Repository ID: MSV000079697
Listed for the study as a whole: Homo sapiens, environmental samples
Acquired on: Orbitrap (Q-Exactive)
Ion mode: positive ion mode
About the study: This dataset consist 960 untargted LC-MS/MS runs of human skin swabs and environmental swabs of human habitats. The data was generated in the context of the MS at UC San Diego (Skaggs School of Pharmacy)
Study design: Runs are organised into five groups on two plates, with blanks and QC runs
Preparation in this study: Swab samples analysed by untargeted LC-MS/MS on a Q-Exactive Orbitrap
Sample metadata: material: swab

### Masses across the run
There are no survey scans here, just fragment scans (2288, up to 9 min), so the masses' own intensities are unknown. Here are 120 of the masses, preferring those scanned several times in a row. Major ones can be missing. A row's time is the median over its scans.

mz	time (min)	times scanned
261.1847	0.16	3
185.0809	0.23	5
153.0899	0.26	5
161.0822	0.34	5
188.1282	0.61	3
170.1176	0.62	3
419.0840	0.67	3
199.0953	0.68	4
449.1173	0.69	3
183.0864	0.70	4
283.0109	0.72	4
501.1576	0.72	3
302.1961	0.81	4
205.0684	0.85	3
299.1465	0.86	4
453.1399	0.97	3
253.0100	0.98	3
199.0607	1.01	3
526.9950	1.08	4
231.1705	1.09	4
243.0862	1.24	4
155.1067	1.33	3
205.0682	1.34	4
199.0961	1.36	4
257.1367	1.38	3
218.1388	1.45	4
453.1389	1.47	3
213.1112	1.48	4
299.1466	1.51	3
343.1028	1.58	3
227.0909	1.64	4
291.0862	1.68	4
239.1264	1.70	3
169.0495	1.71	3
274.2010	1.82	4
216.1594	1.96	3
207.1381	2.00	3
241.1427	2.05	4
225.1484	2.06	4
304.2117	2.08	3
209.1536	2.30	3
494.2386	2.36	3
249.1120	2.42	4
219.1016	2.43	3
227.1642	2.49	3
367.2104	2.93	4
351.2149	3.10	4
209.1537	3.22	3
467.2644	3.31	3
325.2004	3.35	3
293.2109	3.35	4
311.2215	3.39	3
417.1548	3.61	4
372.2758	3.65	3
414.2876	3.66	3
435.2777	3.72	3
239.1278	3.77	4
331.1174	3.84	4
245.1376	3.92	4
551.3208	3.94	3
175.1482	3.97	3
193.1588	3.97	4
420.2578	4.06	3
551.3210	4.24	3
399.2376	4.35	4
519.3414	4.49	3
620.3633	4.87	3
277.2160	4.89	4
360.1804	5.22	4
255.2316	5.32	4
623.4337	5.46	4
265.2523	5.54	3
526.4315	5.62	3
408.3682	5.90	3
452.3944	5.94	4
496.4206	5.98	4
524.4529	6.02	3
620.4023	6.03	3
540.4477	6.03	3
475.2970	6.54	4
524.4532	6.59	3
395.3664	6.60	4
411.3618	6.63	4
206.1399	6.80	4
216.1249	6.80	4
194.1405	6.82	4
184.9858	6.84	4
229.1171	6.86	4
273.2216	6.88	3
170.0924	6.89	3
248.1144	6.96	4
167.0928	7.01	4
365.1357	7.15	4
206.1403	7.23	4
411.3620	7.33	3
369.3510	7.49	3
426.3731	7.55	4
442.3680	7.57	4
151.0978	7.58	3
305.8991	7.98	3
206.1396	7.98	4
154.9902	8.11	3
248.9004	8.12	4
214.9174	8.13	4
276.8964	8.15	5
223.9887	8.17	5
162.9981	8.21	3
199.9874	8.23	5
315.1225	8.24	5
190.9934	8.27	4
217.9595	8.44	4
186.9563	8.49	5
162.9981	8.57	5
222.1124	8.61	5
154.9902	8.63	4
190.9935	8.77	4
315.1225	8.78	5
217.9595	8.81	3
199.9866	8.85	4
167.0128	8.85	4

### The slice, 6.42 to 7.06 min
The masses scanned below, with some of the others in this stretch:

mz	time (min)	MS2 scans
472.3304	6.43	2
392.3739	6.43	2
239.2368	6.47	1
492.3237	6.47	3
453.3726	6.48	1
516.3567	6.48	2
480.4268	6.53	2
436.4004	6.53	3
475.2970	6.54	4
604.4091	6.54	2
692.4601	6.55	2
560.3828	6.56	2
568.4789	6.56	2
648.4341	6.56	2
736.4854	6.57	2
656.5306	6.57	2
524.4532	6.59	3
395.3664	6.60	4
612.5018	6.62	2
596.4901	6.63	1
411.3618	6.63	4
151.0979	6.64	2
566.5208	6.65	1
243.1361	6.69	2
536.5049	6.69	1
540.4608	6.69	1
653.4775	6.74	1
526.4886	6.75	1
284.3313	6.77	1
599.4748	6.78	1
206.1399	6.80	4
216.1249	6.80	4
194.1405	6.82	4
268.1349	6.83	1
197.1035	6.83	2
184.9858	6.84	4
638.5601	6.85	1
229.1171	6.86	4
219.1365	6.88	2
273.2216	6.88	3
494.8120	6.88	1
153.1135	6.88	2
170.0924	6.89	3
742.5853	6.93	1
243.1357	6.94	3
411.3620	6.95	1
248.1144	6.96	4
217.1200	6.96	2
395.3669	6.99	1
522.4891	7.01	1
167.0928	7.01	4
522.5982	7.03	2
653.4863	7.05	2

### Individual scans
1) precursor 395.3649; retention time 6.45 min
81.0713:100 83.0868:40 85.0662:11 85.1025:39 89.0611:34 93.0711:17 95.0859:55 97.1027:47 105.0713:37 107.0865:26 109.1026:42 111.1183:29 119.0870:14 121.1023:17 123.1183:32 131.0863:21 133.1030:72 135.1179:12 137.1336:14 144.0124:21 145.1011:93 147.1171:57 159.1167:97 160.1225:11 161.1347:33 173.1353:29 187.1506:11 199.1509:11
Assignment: Small ions: 159.1167 C12H15+, 147.1171 C11H15+, 145.1011 C11H13+, 131.0863 C10H11+, 95.0859 C7H11+.

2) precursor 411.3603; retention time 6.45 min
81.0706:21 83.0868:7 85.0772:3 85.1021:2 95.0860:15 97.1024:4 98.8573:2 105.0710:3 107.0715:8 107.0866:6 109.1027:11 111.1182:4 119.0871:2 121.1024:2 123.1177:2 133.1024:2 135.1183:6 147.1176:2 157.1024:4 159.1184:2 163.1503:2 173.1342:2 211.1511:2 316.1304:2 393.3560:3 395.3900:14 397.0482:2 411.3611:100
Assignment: Tentative composition C29H47O+. This scan alone may not settle the call.

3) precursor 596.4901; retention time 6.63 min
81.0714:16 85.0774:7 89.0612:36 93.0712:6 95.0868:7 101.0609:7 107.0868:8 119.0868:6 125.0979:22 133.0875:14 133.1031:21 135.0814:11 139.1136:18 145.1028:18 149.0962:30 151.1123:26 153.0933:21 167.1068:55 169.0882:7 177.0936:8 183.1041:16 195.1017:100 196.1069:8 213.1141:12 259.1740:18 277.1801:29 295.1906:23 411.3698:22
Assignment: Ion formula C35H66NO6+; adduct and structure open. (p = 0.98).
Peaks:
- 295.1906: C17H27O4+
- 277.1801: C17H25O3+
- 213.1141: C14H15NO+•
- 195.1017: C11H15O3+
- 183.1041: C13H13N+•
- 167.1068: C10H15O2+
- 151.1123: C10H15O+
- 149.0962: C10H13O+
- 135.0814: C9H11O+

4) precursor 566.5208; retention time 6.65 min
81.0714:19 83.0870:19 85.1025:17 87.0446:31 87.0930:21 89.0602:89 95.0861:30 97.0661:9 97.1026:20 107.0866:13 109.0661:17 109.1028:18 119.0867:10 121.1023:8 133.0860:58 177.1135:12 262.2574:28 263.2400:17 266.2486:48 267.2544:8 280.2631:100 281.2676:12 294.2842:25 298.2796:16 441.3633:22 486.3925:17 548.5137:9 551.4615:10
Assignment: Small ions: 133.0860 C6H13O3+, 95.0861 C7H11+, 89.0602 C4H9O2+, 87.0446 C4H7O2+. Commonly read as 133.0860 (polyethylene glycol unit), 89.0602 (polyethylene glycol unit), though other structures fit.

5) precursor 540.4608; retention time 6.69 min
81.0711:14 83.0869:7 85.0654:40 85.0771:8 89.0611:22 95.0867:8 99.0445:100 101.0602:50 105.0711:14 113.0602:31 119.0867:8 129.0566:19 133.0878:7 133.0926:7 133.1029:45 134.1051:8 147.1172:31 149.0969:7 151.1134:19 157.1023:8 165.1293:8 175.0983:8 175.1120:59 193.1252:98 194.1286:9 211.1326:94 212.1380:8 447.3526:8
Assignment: Small ions: 149.0969 C10H13O+, 147.1172 C11H15+, 113.0602 C6H9O2+, 101.0602 C5H9O2+, 99.0445 C5H7O2+, 85.0654 C5H9O+.

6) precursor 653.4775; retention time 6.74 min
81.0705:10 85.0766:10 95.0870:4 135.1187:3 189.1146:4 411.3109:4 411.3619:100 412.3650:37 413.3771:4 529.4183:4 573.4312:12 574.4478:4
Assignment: Small ions: 85.0766 C4H9N2+, 81.0705 C6H9+.

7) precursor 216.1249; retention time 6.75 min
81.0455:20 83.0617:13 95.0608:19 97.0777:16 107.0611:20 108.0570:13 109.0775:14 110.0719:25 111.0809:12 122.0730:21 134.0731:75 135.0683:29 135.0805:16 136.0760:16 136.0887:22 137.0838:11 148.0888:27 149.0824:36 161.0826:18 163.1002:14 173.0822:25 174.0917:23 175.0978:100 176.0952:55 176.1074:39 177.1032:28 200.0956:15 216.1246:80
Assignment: Tentative composition C11H14N5+. This spectrum alone may not be enough to confirm it.

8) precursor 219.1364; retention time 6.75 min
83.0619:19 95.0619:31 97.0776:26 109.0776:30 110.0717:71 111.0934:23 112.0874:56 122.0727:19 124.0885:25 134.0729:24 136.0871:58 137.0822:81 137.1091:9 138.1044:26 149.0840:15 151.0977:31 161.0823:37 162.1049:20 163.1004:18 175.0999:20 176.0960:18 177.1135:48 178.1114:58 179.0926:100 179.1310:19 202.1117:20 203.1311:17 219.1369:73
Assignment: Tentative composition C10H15N6+. This ion alone may not settle the call.

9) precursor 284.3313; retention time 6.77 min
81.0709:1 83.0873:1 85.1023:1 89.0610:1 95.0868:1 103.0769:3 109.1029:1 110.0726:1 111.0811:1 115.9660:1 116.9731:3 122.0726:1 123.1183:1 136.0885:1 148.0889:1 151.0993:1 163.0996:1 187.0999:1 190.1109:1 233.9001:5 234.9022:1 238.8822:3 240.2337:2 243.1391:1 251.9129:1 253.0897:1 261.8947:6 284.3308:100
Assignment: Tentative composition C19H42N+. This spectrum alone may not be enough to confirm it.

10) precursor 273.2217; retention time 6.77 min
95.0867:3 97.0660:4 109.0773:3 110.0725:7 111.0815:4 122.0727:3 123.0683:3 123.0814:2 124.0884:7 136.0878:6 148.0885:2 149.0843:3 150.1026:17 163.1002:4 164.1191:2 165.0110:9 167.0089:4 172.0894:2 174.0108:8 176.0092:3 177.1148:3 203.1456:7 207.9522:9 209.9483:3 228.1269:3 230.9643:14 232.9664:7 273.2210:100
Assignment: Tentative composition C19H29O+. This scan alone may not settle the call.

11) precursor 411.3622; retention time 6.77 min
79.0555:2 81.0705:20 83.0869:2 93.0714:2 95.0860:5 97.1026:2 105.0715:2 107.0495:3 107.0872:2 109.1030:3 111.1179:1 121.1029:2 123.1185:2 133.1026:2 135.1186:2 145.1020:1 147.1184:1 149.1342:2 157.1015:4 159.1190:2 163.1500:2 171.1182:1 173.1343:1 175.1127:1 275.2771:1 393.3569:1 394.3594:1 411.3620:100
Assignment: Tentative composition C29H47O+. This scan alone may not settle the call. (p = 0.82).
Peaks:
- 411.3620: C29H47O+ precursor
- 157.1015: C12H13+
- 145.1020: C11H13+
- 107.0495: C7H7O+
- 95.0860: C7H11+
- 81.0705: C6H9+
Chance of each structure for C29H46O [M+H]+:
- Stigmasta-3,5-dien-7-one, CCC(CCC(C)C1CCC2C3C(=O)C=C4C=CCCC4(C)C3CCC12C)C(C)C: 0.14
- C=C1C(=O)CC2CCC3(C)C4CCC5(C)C(C(C)CCCC(C)C)CCC5C4CC123: 0.05
- CCC(C=CC(C)C1CCC2C3CC(=O)C4=CCCCC4(C)C3CCC12C)C(C)C: 0.04
- none of these: 0.77

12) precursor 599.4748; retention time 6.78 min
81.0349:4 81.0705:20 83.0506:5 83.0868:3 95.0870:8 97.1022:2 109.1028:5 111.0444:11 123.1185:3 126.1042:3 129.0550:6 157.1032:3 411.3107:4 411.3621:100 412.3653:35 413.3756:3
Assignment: Small ions: 129.0550 C6H9O3+, 111.0444 C6H7O2+, 81.0705 C6H9+.

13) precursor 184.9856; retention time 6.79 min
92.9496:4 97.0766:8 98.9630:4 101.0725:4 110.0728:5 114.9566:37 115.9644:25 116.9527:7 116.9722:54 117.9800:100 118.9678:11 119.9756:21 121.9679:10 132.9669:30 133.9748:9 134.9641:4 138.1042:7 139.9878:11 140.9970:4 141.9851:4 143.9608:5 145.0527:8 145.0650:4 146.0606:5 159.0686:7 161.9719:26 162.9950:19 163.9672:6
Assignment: Reads as inorganic or metal-containing ion. (p = 0.80)

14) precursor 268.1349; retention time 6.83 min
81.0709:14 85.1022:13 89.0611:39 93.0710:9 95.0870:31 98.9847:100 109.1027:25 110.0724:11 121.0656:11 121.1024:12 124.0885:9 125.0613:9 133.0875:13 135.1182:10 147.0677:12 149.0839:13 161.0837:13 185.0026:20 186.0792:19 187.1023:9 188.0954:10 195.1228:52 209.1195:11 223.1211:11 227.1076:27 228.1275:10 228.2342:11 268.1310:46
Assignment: Small ions: 121.0656 C8H9O+.

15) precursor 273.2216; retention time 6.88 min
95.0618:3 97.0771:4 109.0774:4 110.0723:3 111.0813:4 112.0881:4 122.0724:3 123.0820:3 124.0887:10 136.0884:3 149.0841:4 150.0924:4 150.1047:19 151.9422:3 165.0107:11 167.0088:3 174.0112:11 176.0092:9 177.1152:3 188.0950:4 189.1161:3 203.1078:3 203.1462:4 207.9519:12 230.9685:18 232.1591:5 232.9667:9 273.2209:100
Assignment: Tentative composition C19H29O+. This scan alone may not settle the call.

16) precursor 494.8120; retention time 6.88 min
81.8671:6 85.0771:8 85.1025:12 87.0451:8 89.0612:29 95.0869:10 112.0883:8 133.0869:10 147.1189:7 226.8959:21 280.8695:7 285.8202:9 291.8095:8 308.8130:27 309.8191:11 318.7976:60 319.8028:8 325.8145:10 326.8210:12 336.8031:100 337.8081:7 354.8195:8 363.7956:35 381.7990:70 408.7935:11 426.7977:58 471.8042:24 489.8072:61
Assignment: Reads as inorganic or metal-containing ion. (p = 0.80)

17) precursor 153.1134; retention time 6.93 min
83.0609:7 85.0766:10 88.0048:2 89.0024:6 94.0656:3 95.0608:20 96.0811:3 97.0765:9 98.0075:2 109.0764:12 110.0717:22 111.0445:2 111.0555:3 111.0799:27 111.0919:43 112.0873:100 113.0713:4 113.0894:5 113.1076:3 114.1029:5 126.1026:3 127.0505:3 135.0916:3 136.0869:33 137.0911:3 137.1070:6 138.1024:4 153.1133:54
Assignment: Ion formula C7H13N4+; adduct and structure open. (p = 1.00).
Peaks:
- 153.1133: C7H13N4+ precursor
- 136.0869: C7H10N3+
- 114.1029: C5H12N3+
- 112.0873: C5H10N3+
- 111.0919: C6H11N2+
- 110.0717: C5H8N3+
- 109.0764: C6H9N2+
- 97.0765: C5H9N2+
- 95.0608: C5H7N2+
- 85.0766: C4H9N2+
- 83.0609: C4H7N2+

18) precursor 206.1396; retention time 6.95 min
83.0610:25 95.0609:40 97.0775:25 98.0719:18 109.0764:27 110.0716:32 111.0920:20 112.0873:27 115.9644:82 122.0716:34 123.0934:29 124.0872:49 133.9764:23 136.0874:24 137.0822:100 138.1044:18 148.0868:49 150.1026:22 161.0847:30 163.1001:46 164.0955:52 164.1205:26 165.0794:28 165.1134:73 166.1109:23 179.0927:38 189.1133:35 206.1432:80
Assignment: Mass differences fit NH3 to 189.1133. Small ions: 150.1026 C8H12N3+, 148.0868 C8H10N3+, 124.0872 C6H10N3+, 122.0716 C6H8N3+, 111.0920 C6H11N2+, 110.0716 C5H8N3+, 109.0764 C6H9N2+, 95.0609 C5H7N2+, 83.0610 C4H7N2+. Commonly read as 110.0716 (histidine immonium), though other structures fit.

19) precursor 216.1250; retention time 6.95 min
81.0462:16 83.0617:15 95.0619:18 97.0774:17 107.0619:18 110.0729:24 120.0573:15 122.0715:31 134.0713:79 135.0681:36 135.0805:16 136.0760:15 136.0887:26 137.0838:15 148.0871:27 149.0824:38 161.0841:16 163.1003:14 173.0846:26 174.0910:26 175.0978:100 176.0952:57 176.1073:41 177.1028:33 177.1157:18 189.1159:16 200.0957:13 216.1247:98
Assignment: Ion formula C11H14N5+; adduct and structure open. This scan alone may not settle the call.

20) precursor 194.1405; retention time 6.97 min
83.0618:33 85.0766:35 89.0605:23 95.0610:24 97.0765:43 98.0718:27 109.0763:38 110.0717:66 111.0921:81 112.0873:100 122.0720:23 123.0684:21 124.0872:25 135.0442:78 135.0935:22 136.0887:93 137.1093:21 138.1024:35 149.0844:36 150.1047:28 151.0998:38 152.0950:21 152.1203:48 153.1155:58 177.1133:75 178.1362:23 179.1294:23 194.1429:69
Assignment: Mass differences fit NH3 to 177.1133, C3H6 to 152.0950. Small ions: 138.1024 C7H12N3+, 124.0872 C6H10N3+, 111.0921 C6H11N2+, 109.0763 C6H9N2+, 97.0765 C5H9N2+, 95.0610 C5H7N2+, 89.0605 C4H9O2+, 85.0766 C4H9N2+. Commonly read as 89.0605 (polyethylene glycol unit), though other structures fit.

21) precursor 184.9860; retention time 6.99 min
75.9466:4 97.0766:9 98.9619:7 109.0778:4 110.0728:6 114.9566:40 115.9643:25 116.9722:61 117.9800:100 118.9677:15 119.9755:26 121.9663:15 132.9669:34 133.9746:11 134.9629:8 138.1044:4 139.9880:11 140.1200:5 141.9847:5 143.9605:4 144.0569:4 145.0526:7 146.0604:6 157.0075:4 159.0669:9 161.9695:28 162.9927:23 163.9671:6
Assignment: Reads as inorganic or metal-containing ion. (p = 0.80)

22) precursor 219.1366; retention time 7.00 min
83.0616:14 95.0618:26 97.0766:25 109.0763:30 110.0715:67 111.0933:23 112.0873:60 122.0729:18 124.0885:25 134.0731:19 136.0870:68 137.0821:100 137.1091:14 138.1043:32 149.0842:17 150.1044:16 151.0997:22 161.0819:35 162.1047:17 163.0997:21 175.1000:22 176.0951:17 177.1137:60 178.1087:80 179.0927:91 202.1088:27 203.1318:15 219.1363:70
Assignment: Ion formula C10H15N6+; adduct and structure open. (p = 0.97).
Peaks:
- 219.1363: C10H15N6+ precursor
- 202.1088: C10H12N5+
- 178.1087: C8H12N5+
- 161.0819: C8H9N4+
- 137.0821: C6H9N4+
- 136.0870: C7H10N3+
- 112.0873: C5H10N3+
- 110.0715: C5H8N3+
- 109.0763: C6H9N2+
- 97.0766: C5H9N2+

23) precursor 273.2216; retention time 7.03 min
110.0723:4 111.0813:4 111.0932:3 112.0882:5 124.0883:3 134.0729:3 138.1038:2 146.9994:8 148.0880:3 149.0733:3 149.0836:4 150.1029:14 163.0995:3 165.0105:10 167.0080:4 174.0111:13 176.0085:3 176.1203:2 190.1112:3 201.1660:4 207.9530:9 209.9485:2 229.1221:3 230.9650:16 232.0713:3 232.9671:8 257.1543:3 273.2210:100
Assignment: Tentative composition C19H29O+. This scan alone may not settle the call.

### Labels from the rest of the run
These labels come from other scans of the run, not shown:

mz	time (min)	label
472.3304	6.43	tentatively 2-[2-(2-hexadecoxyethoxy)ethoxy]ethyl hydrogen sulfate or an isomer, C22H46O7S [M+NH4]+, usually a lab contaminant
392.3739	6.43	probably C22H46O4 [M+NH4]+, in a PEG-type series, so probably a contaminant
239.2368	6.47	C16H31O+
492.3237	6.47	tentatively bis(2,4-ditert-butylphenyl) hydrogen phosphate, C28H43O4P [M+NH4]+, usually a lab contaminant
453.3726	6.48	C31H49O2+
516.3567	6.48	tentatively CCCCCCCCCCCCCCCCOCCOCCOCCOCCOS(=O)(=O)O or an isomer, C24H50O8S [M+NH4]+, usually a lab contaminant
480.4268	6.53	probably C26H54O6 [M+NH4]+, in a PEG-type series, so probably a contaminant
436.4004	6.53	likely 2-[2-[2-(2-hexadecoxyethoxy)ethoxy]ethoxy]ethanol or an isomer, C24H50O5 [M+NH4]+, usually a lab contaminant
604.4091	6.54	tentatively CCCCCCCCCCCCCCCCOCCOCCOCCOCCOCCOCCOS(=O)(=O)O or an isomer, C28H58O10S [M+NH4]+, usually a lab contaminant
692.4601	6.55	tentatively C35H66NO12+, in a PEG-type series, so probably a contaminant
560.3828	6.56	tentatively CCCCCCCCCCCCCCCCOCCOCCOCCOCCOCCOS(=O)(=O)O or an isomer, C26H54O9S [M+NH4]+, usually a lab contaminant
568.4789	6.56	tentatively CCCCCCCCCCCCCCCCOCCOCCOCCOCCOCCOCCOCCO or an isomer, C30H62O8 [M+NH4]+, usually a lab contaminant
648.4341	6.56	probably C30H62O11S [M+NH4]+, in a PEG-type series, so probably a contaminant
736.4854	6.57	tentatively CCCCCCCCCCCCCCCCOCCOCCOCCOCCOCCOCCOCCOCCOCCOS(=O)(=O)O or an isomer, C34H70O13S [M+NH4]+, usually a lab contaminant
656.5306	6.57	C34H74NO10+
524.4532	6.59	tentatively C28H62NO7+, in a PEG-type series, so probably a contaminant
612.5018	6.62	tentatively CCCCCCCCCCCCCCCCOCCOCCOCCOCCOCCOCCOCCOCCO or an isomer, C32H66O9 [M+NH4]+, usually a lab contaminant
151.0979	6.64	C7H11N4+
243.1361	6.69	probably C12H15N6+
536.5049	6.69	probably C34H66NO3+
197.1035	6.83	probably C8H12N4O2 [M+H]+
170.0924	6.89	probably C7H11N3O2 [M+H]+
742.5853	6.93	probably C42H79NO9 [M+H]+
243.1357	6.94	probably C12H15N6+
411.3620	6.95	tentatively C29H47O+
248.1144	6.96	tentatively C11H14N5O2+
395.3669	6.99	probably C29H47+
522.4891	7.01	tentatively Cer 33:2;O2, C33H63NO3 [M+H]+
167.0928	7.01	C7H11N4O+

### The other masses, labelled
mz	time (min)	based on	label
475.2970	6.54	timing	probably [M+H]+ of the molecule that gives 492.3237 (C28H43O4P), usually a lab contaminant
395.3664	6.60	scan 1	no label
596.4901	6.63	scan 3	C35H66NO6+
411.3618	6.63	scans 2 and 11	tentatively C29H47O+
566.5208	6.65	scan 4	no label
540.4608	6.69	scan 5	no label
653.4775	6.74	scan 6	no label
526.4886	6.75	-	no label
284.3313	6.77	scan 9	tentatively C19H42N+
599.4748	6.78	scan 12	no label
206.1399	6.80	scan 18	no label
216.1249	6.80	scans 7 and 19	tentatively C11H14N5+
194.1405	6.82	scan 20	no label
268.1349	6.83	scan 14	no label
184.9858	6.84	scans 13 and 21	probably an inorganic or metal-containing ion
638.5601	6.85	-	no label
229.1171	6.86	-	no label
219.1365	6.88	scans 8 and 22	tentatively C10H15N6+
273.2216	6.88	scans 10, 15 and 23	tentatively C19H29O+
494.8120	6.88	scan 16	probably an inorganic or metal-containing ion
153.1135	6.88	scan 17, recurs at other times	C7H13N4+ (perhaps background, or a peak's tail)
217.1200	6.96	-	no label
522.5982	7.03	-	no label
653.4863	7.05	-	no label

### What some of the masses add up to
- At 6.47 min, 2 masses probably come from one molecule, tentatively bis(2,4-ditert-butylphenyl) hydrogen phosphate (C28H43O4P), usually a lab contaminant: 492.3237 [M+NH4]+ and 475.2970 [M+H]+.